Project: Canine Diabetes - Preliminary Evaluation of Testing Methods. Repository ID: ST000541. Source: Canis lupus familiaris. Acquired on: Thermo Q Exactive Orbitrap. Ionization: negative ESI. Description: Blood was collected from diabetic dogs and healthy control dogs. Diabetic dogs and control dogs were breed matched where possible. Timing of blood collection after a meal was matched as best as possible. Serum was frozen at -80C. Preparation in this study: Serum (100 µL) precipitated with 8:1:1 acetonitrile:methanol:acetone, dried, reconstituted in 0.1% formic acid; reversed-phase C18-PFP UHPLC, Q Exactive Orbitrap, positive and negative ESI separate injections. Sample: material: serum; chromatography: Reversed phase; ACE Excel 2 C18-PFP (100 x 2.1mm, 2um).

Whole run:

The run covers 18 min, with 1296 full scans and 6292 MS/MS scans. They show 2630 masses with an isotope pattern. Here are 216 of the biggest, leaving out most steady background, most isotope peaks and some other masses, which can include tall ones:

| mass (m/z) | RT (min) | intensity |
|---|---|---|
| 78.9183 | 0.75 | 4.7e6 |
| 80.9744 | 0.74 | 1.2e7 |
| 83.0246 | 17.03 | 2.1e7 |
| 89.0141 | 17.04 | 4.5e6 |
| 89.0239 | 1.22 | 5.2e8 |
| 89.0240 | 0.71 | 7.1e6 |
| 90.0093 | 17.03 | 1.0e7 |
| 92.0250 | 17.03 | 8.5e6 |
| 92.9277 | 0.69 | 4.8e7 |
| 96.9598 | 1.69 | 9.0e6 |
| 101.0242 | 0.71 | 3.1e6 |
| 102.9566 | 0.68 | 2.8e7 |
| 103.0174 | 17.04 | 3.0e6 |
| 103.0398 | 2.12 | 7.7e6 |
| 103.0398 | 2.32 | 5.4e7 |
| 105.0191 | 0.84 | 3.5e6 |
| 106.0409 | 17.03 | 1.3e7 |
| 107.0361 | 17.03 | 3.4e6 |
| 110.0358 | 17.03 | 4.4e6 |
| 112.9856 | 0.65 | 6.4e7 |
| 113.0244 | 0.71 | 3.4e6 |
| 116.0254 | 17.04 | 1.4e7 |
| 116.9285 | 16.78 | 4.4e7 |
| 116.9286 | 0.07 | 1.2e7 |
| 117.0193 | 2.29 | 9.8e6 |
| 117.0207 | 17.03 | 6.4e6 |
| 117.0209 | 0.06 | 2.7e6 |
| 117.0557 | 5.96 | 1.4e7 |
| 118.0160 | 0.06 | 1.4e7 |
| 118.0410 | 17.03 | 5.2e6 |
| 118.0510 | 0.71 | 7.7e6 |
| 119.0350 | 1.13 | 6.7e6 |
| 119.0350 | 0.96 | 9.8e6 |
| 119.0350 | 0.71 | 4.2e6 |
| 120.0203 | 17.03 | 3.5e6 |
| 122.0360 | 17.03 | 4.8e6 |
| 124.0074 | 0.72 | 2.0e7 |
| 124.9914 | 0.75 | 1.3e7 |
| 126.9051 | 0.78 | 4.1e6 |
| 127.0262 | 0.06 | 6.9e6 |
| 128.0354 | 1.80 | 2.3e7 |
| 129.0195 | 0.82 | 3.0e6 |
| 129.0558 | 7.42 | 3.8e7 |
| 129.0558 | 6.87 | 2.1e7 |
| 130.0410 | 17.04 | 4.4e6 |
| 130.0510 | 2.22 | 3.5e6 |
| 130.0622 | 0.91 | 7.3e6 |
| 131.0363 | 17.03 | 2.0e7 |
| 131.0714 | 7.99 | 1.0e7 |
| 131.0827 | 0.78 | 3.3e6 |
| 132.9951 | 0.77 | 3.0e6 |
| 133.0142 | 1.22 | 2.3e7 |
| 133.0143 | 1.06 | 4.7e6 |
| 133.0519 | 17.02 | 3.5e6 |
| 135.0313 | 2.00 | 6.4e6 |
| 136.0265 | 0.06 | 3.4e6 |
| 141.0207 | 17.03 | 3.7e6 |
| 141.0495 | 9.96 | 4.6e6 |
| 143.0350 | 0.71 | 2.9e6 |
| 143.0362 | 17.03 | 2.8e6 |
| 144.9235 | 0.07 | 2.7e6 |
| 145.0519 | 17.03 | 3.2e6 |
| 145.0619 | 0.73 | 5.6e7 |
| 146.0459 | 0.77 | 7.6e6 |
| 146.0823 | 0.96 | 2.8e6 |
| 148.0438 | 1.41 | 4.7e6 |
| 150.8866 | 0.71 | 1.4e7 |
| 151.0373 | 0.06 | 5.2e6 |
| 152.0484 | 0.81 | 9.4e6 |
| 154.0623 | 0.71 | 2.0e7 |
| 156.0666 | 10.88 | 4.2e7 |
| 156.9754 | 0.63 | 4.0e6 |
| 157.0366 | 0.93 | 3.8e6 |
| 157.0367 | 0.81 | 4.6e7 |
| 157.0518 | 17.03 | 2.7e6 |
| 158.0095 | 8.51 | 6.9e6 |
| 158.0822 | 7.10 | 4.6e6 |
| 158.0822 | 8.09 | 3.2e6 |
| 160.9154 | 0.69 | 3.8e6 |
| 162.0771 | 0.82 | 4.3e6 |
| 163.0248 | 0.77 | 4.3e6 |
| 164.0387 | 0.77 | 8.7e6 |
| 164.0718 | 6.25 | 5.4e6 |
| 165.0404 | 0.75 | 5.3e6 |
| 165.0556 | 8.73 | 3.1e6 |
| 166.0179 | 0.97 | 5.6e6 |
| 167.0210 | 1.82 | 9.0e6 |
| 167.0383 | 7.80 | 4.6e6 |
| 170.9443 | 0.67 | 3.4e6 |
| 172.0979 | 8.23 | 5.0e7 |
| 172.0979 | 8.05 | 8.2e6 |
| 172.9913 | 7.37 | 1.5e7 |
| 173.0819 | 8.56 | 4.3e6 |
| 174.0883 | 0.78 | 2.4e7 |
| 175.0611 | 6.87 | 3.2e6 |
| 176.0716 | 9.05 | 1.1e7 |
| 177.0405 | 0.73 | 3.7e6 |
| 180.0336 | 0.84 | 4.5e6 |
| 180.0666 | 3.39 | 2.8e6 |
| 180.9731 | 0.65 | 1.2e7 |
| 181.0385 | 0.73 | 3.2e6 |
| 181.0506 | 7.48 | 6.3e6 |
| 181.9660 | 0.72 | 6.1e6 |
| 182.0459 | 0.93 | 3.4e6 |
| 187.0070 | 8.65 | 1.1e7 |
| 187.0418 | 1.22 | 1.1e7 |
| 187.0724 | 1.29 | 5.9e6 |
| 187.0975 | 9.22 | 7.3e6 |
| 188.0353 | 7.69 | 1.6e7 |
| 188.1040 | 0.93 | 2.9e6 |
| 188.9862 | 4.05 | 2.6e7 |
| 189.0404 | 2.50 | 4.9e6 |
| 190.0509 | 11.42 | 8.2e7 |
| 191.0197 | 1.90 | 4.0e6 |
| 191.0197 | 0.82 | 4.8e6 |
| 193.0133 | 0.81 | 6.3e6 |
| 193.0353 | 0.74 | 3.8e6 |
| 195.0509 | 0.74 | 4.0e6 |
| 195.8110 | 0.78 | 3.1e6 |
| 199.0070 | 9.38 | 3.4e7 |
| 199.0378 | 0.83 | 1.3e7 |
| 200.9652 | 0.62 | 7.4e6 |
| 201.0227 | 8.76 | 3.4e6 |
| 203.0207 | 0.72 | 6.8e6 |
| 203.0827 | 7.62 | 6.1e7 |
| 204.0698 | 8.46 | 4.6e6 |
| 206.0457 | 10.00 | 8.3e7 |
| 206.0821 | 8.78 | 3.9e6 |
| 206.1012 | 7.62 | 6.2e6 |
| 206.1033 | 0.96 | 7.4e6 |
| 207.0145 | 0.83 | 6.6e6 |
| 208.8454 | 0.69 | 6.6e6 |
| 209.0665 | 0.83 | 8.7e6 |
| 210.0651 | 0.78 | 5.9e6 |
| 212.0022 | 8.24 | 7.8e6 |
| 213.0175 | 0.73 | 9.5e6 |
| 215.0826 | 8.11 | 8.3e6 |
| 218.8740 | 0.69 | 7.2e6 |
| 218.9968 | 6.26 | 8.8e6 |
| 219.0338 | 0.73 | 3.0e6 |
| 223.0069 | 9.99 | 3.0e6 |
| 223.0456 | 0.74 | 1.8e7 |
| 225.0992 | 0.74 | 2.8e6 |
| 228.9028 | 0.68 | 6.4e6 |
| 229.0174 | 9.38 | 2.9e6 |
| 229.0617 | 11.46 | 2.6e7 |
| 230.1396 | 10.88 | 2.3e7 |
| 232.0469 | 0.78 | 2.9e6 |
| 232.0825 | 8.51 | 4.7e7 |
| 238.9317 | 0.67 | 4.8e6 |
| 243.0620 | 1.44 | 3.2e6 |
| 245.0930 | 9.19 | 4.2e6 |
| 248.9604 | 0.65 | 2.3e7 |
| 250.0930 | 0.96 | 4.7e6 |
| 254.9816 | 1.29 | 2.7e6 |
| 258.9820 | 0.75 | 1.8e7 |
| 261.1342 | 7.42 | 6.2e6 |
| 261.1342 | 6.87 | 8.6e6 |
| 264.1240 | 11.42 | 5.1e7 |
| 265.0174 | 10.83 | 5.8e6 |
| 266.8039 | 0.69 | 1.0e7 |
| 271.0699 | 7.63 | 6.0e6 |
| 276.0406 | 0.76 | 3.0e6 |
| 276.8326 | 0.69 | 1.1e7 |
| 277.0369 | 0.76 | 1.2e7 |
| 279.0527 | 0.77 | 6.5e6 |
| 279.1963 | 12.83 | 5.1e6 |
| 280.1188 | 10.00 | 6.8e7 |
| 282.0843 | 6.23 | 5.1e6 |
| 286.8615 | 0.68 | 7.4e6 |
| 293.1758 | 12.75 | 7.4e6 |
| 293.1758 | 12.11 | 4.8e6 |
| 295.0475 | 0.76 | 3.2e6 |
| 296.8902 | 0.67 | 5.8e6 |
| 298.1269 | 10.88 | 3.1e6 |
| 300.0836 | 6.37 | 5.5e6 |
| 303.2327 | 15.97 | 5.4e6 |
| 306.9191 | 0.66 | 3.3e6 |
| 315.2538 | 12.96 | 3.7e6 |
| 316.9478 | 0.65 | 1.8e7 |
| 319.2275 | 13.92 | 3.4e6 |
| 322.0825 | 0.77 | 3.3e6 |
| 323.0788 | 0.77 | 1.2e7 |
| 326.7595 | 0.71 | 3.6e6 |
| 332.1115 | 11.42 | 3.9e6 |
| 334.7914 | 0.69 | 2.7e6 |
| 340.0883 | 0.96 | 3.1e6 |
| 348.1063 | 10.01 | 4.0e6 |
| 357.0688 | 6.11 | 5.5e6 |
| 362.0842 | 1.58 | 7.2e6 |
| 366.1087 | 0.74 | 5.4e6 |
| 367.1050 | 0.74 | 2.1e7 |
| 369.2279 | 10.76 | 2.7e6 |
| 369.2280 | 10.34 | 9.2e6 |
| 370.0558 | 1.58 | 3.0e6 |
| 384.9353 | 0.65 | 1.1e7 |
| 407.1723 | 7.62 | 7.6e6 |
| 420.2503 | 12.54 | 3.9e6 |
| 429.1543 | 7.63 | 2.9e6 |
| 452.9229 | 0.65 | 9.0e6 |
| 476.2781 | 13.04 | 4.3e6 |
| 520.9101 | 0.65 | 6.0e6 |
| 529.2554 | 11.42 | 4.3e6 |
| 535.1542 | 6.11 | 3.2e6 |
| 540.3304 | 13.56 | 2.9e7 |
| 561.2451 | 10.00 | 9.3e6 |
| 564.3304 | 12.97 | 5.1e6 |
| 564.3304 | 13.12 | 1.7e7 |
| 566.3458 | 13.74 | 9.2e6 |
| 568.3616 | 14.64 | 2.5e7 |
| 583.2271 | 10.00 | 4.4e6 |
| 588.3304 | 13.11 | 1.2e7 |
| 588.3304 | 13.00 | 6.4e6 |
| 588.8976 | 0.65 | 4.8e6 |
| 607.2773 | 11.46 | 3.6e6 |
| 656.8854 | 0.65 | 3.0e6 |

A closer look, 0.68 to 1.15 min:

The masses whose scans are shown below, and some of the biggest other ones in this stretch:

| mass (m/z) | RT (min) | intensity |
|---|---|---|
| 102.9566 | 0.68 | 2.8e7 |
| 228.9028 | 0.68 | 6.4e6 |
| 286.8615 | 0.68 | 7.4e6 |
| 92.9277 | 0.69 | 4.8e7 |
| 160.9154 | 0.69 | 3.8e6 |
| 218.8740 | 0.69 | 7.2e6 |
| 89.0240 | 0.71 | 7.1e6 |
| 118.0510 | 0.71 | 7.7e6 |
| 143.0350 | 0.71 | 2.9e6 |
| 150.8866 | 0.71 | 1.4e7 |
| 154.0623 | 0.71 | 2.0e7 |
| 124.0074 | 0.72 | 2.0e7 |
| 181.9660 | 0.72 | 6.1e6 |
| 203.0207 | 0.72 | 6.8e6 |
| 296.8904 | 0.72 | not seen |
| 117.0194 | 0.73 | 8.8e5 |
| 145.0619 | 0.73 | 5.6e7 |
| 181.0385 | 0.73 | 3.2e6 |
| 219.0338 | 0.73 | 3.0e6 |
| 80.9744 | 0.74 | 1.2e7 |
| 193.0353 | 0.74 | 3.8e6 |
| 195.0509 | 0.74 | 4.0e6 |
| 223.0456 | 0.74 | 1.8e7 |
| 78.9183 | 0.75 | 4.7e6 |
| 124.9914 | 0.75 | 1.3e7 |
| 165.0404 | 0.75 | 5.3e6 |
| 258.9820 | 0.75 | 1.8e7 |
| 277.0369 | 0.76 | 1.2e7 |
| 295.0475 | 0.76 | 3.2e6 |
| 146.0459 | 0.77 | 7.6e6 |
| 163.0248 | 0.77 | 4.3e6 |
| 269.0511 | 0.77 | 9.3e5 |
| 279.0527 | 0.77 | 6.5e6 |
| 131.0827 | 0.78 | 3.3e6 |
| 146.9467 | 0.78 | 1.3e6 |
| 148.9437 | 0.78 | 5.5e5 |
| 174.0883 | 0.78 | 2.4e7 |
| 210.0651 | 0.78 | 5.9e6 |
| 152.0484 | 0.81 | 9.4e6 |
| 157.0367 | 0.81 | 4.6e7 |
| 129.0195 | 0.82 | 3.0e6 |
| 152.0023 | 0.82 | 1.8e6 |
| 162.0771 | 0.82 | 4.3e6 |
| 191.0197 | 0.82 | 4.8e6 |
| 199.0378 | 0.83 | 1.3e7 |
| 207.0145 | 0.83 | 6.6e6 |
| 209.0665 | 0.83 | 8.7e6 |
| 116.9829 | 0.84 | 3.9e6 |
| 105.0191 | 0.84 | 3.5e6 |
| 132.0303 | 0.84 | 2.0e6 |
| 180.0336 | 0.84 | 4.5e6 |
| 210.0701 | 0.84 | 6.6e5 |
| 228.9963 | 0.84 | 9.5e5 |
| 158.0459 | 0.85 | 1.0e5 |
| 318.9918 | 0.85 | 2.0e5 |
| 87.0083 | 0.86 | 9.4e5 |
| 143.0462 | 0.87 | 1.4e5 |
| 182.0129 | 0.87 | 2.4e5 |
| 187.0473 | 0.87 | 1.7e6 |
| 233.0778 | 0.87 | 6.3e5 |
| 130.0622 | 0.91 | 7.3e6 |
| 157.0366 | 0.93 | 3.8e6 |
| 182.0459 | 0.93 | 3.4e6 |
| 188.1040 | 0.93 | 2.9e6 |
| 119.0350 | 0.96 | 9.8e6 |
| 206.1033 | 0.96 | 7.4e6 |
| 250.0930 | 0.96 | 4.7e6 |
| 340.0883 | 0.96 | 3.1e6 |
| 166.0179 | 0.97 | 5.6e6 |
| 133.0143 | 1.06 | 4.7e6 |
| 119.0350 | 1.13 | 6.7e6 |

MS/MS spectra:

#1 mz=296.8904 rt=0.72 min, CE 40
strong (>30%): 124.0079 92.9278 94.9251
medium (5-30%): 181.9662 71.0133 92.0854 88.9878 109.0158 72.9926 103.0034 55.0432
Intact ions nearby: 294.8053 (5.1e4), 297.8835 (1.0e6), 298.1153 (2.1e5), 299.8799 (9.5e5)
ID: Reads as inorganic or metal-containing ion. Estimated probability 0.80.

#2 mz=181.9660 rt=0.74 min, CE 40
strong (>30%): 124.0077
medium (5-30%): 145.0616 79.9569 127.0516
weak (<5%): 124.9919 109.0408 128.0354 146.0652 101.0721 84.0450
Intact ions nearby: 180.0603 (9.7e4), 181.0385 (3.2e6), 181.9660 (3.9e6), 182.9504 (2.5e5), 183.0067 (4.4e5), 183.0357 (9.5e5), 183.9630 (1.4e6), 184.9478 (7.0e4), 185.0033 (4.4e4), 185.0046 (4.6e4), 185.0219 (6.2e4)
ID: No confident match or formula.

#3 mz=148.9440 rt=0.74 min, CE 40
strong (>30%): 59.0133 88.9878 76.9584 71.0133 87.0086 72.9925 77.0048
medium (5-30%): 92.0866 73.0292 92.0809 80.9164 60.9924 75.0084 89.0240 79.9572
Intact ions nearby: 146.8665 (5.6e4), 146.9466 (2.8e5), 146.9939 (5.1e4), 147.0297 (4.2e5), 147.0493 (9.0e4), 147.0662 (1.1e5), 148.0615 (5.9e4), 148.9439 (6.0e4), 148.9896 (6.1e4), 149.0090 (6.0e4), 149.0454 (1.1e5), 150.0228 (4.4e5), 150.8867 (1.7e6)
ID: No annotation. The spectrum may be mixed.

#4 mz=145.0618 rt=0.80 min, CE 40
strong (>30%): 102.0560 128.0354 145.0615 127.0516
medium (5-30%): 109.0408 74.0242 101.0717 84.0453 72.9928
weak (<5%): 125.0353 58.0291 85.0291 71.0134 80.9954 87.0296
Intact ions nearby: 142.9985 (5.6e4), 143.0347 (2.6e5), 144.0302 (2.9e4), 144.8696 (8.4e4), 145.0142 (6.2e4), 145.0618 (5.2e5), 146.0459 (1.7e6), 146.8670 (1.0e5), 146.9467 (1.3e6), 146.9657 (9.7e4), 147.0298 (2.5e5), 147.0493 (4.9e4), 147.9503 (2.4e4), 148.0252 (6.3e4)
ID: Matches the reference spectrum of Glutamine. Formula C5H10N2O3, ion [M-H]-, structure N=C(O)CCC(N)C(=O)O.
Peak formulas, by exact mass:
  145.0615 precursor
  128.0354 C5H6NO3- (loss of NH3)
  127.0516 C5H7N2O2- (loss of H2O)
  109.0408 C5H5N2O- (loss of 2 H2O)
  102.0560 C4H8NO2- (loss of HNCO)
  101.0717 C4H9N2O- (loss of CO2)
  85.0291 C4H5O2- (loss of CH4N2O)
  84.0453 C4H6NO- (loss of CH3NO2)
  74.0242 C2H4NO2- glycinate
  72.9928 C2HO3- (loss of C3H8N2)
  71.0134 C3H3O2- (loss of C2H6N2O)
  58.0291 C2H4NO- (loss of C3H5NO2)

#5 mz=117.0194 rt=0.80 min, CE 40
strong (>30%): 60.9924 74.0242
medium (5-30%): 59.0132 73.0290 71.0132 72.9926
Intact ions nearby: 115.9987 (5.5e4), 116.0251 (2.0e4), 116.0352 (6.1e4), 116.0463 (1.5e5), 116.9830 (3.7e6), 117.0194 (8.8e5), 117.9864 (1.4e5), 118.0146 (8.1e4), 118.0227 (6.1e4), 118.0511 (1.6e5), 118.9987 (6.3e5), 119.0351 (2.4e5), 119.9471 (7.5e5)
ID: Ion formula C4H5O4-; adduct and structure open. Estimated probability 1.00.
Peak formulas, by exact mass:
  73.0290 C3H5O2- (loss of CO2)
  72.9926 C2HO3- (loss of C2H4O)
  71.0132 C3H3O2- (loss of CH2O2)
  60.9924 CHO3- (loss of C3H4O)
  59.0132 C2H3O2- (loss of C2H2O2)

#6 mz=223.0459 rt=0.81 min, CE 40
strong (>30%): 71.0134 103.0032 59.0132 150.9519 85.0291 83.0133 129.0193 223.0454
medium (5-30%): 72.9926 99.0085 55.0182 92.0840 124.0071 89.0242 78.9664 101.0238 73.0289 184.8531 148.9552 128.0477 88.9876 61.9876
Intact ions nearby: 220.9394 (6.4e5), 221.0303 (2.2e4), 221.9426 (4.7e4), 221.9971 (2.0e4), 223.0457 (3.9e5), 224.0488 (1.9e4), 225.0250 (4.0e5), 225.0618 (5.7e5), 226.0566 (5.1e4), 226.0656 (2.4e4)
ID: Ion formula C7H11O8-; adduct and structure open. Estimated probability 1.00.
Peak formulas, by exact mass:
  223.0454 precursor
  129.0193 C5H5O4- (loss of C2H6O4)
  103.0032 C3H3O4-
  101.0238 C4H5O3-
  99.0085 C4H3O3-
  89.0242 C3H5O3-
  88.9876 C2HO4-
  85.0291 C4H5O2-
  83.0133 C4H3O2-
  73.0289 C3H5O2-
  72.9926 C2HO3-
  71.0134 C3H3O2-
  59.0132 C2H3O2-
  55.0182 C3H3O-

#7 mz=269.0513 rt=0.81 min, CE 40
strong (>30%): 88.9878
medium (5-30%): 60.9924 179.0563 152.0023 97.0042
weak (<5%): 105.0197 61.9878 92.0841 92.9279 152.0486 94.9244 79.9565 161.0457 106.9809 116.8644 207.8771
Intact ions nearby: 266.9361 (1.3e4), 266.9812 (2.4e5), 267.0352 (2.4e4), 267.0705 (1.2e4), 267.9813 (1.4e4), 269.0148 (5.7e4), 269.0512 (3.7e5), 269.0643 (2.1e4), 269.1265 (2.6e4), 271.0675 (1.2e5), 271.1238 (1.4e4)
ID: Ion formula C8H13O10-; adduct and structure open. Estimated probability 0.96.
Peak formulas, by exact mass:
  179.0563 C6H11O6- (loss of C2H2O4)
  88.9878 C2HO4-
  60.9924 CHO3-

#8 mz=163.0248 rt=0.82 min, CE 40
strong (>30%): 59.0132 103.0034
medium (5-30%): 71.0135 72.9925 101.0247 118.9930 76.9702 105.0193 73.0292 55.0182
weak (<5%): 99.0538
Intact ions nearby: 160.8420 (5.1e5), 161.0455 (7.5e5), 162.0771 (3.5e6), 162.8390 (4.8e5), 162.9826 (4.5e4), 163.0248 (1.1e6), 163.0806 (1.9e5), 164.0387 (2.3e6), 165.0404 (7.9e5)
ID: Ion formula C5H7O6-; adduct and structure open. Estimated probability 0.99.
Peak formulas, by exact mass:
  105.0193 C3H5O4- (loss of C2H2O2)
  103.0034 C3H3O4- (loss of C2H4O2)
  101.0247 C4H5O3- (loss of CH2O3)
  73.0292 C3H5O2- (loss of C2H2O4)
  72.9925 C2HO3- (loss of C3H6O3)
  71.0135 C3H3O2- (loss of C2H4O4)
  59.0132 C2H3O2-
  55.0182 C3H3O-

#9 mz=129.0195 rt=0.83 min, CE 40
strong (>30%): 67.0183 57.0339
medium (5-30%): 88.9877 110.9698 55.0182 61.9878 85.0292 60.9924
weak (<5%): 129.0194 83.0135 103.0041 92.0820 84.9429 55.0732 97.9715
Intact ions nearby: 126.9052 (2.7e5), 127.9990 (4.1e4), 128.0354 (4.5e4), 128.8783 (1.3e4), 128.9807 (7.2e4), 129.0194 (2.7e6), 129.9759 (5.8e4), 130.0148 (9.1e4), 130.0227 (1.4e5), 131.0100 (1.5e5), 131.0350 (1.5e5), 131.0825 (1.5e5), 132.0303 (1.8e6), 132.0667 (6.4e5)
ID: Ion formula C5H5O4-; adduct and structure open. Estimated probability 1.00.
Peak formulas, by exact mass:
  129.0194 precursor
  88.9877 C2HO4- (loss of C3H4)
  85.0292 C4H5O2- (loss of CO2)
  67.0183 C4H3O- (loss of CH2O3)
  60.9924 CHO3- (loss of C4H4O)
  57.0339 C3H5O- (loss of C2O3)
  55.0182 C3H3O- (loss of C2H2O3)

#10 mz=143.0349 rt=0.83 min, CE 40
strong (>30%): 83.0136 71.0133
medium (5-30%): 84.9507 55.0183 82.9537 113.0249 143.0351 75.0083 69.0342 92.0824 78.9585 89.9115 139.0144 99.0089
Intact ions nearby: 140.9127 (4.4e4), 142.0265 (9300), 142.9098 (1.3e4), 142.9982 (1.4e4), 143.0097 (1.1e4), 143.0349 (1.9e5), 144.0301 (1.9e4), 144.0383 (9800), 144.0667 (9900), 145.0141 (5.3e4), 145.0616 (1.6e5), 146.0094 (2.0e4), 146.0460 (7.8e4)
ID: Ion formula C6H7O4-; adduct and structure open. Estimated probability 0.99.
Peak formulas, by exact mass:
  143.0351 precursor
  113.0249 C5H5O3- (loss of CH2O)
  99.0089 C4H3O3- (loss of C2H4O)
  83.0136 C4H3O2- (loss of C2H4O2)
  75.0083 C2H3O3- (loss of C4H4O)
  71.0133 C3H3O2- (loss of C3H4O2)
  69.0342 C4H5O- (loss of C2H2O3)
  55.0183 C3H3O- (loss of C3H4O3)

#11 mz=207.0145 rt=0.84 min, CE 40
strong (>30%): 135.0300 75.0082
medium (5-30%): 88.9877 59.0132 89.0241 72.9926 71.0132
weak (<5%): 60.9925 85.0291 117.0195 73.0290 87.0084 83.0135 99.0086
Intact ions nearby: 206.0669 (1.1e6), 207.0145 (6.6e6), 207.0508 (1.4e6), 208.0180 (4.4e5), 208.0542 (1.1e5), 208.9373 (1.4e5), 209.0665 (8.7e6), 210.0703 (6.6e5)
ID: C6H7O8-; most likely C6H8O8 as [M-H]-. No structure assigned. Estimated probability 0.99.
Peak formulas, by exact mass:
  135.0300 C4H7O5- (loss of C2O3)
  89.0241 C3H5O3-
  88.9877 C2HO4-
  75.0082 C2H3O3-
  72.9926 C2HO3-
  71.0132 C3H3O2-
  59.0132 C2H3O2-
Ranked candidates for C6H8O8 [M-H]-:
  3,4-dihydroxy-2-oxalooxybutanoic acid, O=C(O)C(=O)OC(C(=O)O)C(O)CO 0.37
  2,3-dihydroxy-4-oxalooxybutanoic acid, O=C(O)C(=O)OCC(O)C(O)C(=O)O (in silico) 0.07
  2,4-dihydroxy-3-oxalooxybutanoic acid, O=C(O)C(=O)OC(CO)C(O)C(=O)O (in silico) 0.03
  other 0.53

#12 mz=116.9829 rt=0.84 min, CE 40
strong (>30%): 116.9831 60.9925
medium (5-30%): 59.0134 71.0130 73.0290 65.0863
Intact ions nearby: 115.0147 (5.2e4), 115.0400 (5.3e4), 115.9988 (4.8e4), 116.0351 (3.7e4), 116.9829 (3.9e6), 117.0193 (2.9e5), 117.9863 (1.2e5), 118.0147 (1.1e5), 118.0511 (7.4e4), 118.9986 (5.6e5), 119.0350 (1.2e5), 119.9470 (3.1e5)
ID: C3HO5-; most likely C3H2O5 as [M-H]-. No structure assigned. Estimated probability 0.99.
Peak formulas, by exact mass:
  116.9831 precursor
  60.9925 CHO3- (loss of C2O2)
Ranked candidates for C3H2O5 [M-H]-:
  O=C1OC(=O)C(O)O1 (in silico) 0.15
  carboxy 2-oxoacetate, O=CC(=O)OC(=O)O 0.12
  other 0.73

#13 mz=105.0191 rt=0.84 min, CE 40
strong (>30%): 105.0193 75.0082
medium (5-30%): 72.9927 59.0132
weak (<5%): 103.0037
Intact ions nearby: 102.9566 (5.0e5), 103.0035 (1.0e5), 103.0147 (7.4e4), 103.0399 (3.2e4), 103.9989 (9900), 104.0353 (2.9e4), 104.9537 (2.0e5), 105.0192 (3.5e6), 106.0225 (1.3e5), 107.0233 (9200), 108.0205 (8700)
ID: Ion formula C3H5O4-; adduct and structure open. Estimated probability 1.00.
Peak formulas, by exact mass:
  105.0193 precursor
  75.0082 C2H3O3- (loss of CH2O)
  72.9927 C2HO3- (loss of CH4O)
  59.0132 C2H3O2- (loss of CH2O2)

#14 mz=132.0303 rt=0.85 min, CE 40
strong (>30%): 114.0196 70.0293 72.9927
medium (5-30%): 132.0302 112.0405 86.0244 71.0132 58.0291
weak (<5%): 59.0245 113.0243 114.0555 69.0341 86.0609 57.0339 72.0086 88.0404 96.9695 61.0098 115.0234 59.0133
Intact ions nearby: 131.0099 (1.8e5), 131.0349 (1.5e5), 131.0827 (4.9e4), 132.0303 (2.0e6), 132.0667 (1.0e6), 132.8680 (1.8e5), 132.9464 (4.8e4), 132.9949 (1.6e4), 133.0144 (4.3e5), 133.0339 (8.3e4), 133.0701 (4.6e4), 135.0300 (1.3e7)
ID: Ion formula C4H6NO4-; adduct and structure open. Estimated probability 1.00.
Peak formulas, by exact mass:
  132.0302 precursor
  114.0196 C4H4NO3- (loss of H2O)
  86.0244 C3H4NO2- (loss of CH2O2)
  72.9927 C2HO3- (loss of C2H5NO)
  71.0132 C3H3O2- (loss of CH3NO2)
  70.0293 C3H4NO- (loss of CH2O3)
  58.0291 C2H4NO- (loss of C2H2O3)

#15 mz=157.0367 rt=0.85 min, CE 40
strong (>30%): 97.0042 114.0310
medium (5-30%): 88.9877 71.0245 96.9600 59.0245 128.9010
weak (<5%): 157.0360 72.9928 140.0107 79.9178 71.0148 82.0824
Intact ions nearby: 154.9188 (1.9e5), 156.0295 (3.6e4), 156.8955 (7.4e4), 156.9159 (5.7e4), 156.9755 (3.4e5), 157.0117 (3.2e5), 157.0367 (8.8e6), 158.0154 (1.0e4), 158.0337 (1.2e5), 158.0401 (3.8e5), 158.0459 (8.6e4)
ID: Putatively Allantoin (C4H6N4O3, [M-H]-): NC(=O)NC1NC(=O)NC1=O The spectrum does not separate it from allantonin (NC(=O)Nc1[nH]c(=O)[nH]c1O).
Peak formulas, by exact mass:
  157.0360 precursor
  140.0107 C4H2N3O3- (loss of NH3)
  114.0310 C3H4N3O2- (loss of HNCO)
  97.0042 C3HN2O2- (loss of CH4N2O)
  71.0245 C2H3N2O- (loss of C2H2N2O2)

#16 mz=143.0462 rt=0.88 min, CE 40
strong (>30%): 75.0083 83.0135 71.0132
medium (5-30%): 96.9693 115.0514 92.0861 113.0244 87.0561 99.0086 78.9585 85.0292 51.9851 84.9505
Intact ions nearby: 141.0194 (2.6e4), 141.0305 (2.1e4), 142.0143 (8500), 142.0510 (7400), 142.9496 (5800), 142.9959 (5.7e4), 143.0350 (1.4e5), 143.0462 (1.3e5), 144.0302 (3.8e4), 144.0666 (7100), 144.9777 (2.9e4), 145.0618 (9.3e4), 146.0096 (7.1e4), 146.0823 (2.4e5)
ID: C5H7N2O3-; most likely C5H8N2O3 as [M-H]-. No structure assigned. Estimated probability 0.72. The spectrum may be mixed.
Peak formulas, by exact mass:
  115.0514 C4H7N2O2- (loss of CO)
  99.0086 C4H3O3- (loss of CH4N2)
  87.0561 C3H7N2O- (loss of C2O2)
  85.0292 C4H5O2- (loss of CH2N2O)
  83.0135 C4H3O2- (loss of CH4N2O)
  75.0083 C2H3O3- (loss of C3H4N2)
  71.0132 C3H3O2- (loss of C2H4N2O)

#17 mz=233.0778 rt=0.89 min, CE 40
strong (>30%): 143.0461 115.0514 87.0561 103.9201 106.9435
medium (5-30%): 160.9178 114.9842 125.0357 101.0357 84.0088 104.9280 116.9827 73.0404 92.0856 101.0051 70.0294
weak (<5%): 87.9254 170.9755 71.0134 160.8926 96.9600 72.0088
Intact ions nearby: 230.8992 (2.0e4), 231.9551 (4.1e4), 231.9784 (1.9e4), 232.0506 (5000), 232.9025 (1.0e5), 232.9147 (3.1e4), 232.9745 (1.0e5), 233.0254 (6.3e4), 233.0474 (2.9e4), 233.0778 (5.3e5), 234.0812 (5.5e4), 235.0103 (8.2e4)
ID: C8H13N2O6-; most likely C8H14N2O6 as [M-H]-. No structure assigned. Estimated probability 0.98.
Peak formulas, by exact mass:
  143.0461 C5H7N2O3- (loss of C3H6O3)
  125.0357 C5H5N2O2-
  116.9827 C3HO5-
  115.0514 C4H7N2O2-
  101.0357 C3H5N2O2-
  87.0561 C3H7N2O-
  84.0088 C3H2NO2-
  73.0404 C2H5N2O-
  71.0134 C3H3O2-
  70.0294 C3H4NO-
Ranked candidates for C8H14N2O6 [M-H]-:
  O=CNCC(=O)NC1OC(CO)C(O)C1O 0.10
  other 0.90

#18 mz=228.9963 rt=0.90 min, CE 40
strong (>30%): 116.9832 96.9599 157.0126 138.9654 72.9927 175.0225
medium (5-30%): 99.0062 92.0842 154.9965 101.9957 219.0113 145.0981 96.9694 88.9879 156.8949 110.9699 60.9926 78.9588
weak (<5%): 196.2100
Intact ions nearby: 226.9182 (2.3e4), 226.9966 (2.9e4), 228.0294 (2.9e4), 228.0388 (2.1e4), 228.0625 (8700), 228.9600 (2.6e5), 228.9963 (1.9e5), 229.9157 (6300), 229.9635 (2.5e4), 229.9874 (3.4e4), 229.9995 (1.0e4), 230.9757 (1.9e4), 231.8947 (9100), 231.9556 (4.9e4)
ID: Appears at about the same time as scan 11, and the two masses fit one molecule, C6H8O8, as [M-H]- there and [M+Na-2H]- here. The ion is then C6H6NaO8-.
Peak formulas, by exact mass:
  157.0126 C4H6NaO5- (loss of C2O3)
  154.9965 C4H4NaO5- (loss of C2H2O3)
  138.9654 C3NaO5- (loss of C3H6O3)
  116.9832 C3HO5-
  110.9699 C2NaO4-
  99.0062 C2H4NaO3-
  88.9879 C2HO4-
  72.9927 C2HO3-
  60.9926 CHO3-

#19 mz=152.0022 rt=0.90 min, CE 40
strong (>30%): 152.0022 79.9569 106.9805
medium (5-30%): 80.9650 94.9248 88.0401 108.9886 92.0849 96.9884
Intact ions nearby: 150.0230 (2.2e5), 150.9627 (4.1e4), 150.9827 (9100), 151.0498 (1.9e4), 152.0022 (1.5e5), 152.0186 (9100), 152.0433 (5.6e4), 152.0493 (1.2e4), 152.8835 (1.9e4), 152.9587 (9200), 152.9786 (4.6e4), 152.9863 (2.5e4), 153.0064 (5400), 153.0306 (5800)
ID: Ion formula C3H6NO4S-; adduct and structure open. Estimated probability 1.00.
Peak formulas, by exact mass:
  152.0022 precursor
  106.9805 C2H3O3S- (loss of CH3NO)
  88.0401 C3H6NO2- (loss of O2S)
  80.9650 HO3S- (loss of C3H5NO)

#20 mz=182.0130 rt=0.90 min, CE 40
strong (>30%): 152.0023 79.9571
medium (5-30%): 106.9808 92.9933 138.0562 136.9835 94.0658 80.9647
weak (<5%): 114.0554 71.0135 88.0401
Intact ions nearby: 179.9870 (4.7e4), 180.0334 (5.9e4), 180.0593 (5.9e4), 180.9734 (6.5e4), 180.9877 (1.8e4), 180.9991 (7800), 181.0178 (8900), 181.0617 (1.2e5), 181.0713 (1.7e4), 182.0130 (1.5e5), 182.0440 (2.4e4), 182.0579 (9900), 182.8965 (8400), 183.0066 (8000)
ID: C4H8NO5S-; most likely C4H9NO5S as [M-H]-. No structure assigned. Estimated probability 0.98. Class: Organic sulfonic acids and derivatives.
Peak formulas, by exact mass:
  152.0023 C3H6NO4S- (loss of CH2O)
  106.9808 C2H3O3S- (loss of C2H5NO2)
  88.0401 C3H6NO2- (loss of CH2O3S)
  80.9647 HO3S-
  71.0135 C3H3O2-
Ranked candidates for C4H9NO5S [M-H]-:
  O=CN(CO)CCS(=O)(=O)O (in silico) 0.17
  N-Glycolyltaurine, O=C(CO)NCCS(=O)(=O)O 0.08
  other 0.75

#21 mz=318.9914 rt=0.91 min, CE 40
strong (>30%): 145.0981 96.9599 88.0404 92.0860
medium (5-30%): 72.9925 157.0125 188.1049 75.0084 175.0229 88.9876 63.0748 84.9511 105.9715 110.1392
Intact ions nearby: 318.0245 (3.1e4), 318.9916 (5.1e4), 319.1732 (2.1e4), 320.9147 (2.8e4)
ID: Unassigned.

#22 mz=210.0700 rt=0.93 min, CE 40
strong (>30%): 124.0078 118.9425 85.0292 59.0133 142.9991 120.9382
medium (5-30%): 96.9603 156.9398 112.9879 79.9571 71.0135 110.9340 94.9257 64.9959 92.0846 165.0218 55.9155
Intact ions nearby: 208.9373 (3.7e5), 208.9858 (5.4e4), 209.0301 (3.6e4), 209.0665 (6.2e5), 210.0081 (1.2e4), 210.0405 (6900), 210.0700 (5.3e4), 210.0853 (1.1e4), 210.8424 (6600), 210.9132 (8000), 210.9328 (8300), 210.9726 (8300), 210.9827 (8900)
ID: Ion formula C7H13O7-; adduct and structure open. The selected precursor is its M+1 isotope peak.

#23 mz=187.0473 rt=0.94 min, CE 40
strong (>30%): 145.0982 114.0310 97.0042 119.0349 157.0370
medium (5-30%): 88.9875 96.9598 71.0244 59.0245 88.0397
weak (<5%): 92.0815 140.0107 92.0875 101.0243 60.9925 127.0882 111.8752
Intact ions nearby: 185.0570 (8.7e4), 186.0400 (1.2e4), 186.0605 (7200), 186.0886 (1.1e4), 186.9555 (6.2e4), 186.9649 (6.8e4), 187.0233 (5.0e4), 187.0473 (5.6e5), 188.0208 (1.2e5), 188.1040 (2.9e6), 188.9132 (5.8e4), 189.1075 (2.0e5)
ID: C5H7N4O4-; most likely C5H8N4O4 as [M-H]-. No structure assigned. Estimated probability 0.99.
Peak formulas, by exact mass:
  157.0370 C4H5N4O3- (loss of CH2O)
  114.0310 C3H4N3O2- (loss of C2H3NO2)
  97.0042 C3HN2O2- (loss of C2H6N2O2)
  88.9875 C2HO4- (loss of C3H6N4)
  88.0397 C3H6NO2- (loss of C2HN3O2)
  71.0244 C2H3N2O-
Ranked candidates for C5H8N4O4 [M-H]-:
  1-(2,5-dioxoimidazolidin-4-yl)-3-(hydroxymethyl)urea, O=C(NCO)NC1NC(=O)NC1=O 0.35
  [3-(hydroxymethyl)-2,5-dioxoimidazolidin-4-yl]urea, NC(=O)NC1C(=O)NC(=O)N1CO 0.11
  other 0.54

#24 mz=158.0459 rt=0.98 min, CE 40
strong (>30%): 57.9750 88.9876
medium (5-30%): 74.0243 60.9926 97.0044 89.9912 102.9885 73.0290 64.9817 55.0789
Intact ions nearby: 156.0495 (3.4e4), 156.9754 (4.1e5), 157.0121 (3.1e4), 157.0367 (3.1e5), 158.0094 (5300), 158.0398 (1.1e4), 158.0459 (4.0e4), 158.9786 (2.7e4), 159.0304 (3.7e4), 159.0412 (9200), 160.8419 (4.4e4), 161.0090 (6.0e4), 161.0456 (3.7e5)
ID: Best ion formula, uncertain: C6H8NO4-.

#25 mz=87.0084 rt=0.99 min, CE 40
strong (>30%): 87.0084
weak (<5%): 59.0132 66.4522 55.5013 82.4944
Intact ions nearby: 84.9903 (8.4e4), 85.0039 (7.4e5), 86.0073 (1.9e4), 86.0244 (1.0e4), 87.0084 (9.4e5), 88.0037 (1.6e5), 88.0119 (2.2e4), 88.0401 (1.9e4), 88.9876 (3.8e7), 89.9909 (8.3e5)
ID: Ion formula C3H3O3-; adduct and structure open. May be an in-source fragment.

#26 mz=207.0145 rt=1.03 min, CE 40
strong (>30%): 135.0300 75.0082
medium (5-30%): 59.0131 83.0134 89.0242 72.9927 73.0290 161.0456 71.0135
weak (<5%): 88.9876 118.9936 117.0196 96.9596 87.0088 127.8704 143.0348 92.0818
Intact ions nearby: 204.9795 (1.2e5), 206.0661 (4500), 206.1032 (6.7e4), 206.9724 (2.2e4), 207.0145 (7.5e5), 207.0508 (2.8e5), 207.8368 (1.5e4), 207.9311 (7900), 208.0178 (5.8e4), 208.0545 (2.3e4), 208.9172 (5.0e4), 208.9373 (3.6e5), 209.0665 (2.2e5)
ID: C6H7O8-; most likely C6H8O8 as [M-H]-. No structure assigned. Estimated probability 0.99.
Peak formulas, by exact mass:
  135.0300 C4H7O5- (loss of C2O3)
  117.0196 C4H5O4- (loss of C2H2O4)
  89.0242 C3H5O3-
  88.9876 C2HO4-
  83.0134 C4H3O2-
  75.0082 C2H3O3-
  73.0290 C3H5O2-
  72.9927 C2HO3-
  71.0135 C3H3O2-
  59.0131 C2H3O2-
Ranked candidates for C6H8O8 [M-H]-:
  3,4-dihydroxy-2-oxalooxybutanoic acid, O=C(O)C(=O)OC(C(=O)O)C(O)CO 0.37
  2,3-dihydroxy-4-oxalooxybutanoic acid, O=C(O)C(=O)OCC(O)C(O)C(=O)O (in silico) 0.07
  2,4-dihydroxy-3-oxalooxybutanoic acid, O=C(O)C(=O)OC(CO)C(O)C(=O)O (in silico) 0.03
  other 0.53

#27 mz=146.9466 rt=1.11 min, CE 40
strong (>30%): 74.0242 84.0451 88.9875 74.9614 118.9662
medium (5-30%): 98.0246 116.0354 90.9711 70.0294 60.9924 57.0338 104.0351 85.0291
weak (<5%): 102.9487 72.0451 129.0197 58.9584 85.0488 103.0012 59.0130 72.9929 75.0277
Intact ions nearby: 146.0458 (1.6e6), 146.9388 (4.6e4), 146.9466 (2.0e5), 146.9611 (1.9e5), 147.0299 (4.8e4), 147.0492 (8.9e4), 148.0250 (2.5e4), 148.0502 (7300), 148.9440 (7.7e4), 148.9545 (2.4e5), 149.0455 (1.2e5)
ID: Not annotated. The spectrum may be mixed.

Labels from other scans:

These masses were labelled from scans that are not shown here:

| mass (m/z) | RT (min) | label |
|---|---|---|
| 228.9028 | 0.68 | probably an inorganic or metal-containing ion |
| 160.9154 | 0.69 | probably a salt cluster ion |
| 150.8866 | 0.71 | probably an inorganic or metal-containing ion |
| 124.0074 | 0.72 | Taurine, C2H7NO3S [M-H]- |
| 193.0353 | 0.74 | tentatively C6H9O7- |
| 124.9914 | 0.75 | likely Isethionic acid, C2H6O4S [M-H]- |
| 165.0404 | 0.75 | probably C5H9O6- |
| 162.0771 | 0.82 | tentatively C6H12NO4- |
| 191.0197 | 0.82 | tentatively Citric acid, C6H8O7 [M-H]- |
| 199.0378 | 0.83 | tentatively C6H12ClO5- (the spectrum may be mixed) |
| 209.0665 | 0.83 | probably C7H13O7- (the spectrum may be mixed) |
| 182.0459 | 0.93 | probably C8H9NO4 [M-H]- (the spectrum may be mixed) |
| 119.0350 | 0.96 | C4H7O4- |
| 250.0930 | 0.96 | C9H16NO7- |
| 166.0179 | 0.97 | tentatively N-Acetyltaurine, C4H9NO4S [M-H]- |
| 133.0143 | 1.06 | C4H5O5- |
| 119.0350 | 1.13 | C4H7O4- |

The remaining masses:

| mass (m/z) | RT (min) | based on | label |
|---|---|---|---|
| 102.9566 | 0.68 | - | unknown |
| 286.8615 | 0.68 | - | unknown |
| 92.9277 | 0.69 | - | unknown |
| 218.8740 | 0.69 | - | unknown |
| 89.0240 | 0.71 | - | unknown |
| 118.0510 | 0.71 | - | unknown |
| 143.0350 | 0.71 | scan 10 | C6H7O4- |
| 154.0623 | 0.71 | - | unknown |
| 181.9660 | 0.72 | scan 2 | unknown |
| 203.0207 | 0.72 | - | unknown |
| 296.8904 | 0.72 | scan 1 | probably an inorganic or metal-containing ion (not in the survey scan, so doubtful) |
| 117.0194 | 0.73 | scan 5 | C4H5O4- |
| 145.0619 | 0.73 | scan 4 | putatively Glutamine, C5H10N2O3 [M-H]- |
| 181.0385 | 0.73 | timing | probably [M+Cl]- of the molecule that gives 145.0619 (putatively Glutamine) |
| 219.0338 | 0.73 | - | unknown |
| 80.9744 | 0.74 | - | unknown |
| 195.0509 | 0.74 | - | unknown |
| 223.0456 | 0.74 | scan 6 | C7H11O8- |
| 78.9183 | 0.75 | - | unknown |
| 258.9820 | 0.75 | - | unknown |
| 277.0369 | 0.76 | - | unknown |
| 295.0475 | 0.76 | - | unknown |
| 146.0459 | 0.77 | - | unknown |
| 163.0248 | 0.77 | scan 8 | C5H7O6- |
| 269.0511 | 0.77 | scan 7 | C8H13O10- |
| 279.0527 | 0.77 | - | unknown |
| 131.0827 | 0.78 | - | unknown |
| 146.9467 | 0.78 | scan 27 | unknown |
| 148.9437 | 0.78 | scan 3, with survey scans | probably an isotope peak of 146.9467 |
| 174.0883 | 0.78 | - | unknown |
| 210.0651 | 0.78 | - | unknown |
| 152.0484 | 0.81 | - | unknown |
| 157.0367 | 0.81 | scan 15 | putatively Allantoin or an isomer, C4H6N4O3 [M-H]- |
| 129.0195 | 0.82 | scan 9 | C5H5O4- |
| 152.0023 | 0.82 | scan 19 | C3H6NO4S- |
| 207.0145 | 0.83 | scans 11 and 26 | probably C6H8O8 [M-H]- |
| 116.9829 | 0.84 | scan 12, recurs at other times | probably C3H2O5 [M-H]- (perhaps background, or a peak's tail) |
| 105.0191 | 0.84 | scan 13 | C3H5O4- |
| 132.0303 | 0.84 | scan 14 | C4H6NO4- |
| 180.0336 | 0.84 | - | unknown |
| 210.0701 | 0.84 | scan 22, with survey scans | probably an isotope peak of 209.0665 |
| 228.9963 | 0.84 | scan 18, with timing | probably [M+Na-2H]- of the molecule that gives 207.0145 (C6H8O8) |
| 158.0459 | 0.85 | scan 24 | tentatively C6H8NO4- |
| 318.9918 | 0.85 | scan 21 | unknown |
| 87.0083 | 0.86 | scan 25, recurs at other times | probably C3H3O3- (perhaps background, or a peak's tail) |
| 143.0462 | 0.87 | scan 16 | probably C5H8N2O3 [M-H]- (the spectrum may be mixed) |
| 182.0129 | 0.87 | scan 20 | probably C4H9NO5S [M-H]- |
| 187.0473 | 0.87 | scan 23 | probably C5H8N4O4 [M-H]- |
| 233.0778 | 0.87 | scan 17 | probably C8H14N2O6 [M-H]- |
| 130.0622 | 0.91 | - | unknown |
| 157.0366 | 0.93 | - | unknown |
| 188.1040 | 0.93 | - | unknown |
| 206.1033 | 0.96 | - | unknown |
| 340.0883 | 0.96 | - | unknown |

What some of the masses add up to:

- At 0.73 min, 2 masses probably come from one molecule, putatively Glutamine (C5H10N2O3): 145.0619 [M-H]- and 181.0385 [M+Cl]-.
- At 0.83 min, 2 masses probably come from one molecule, C6H8O8: 207.0145 [M-H]- and 228.9963 [M+Na-2H]-.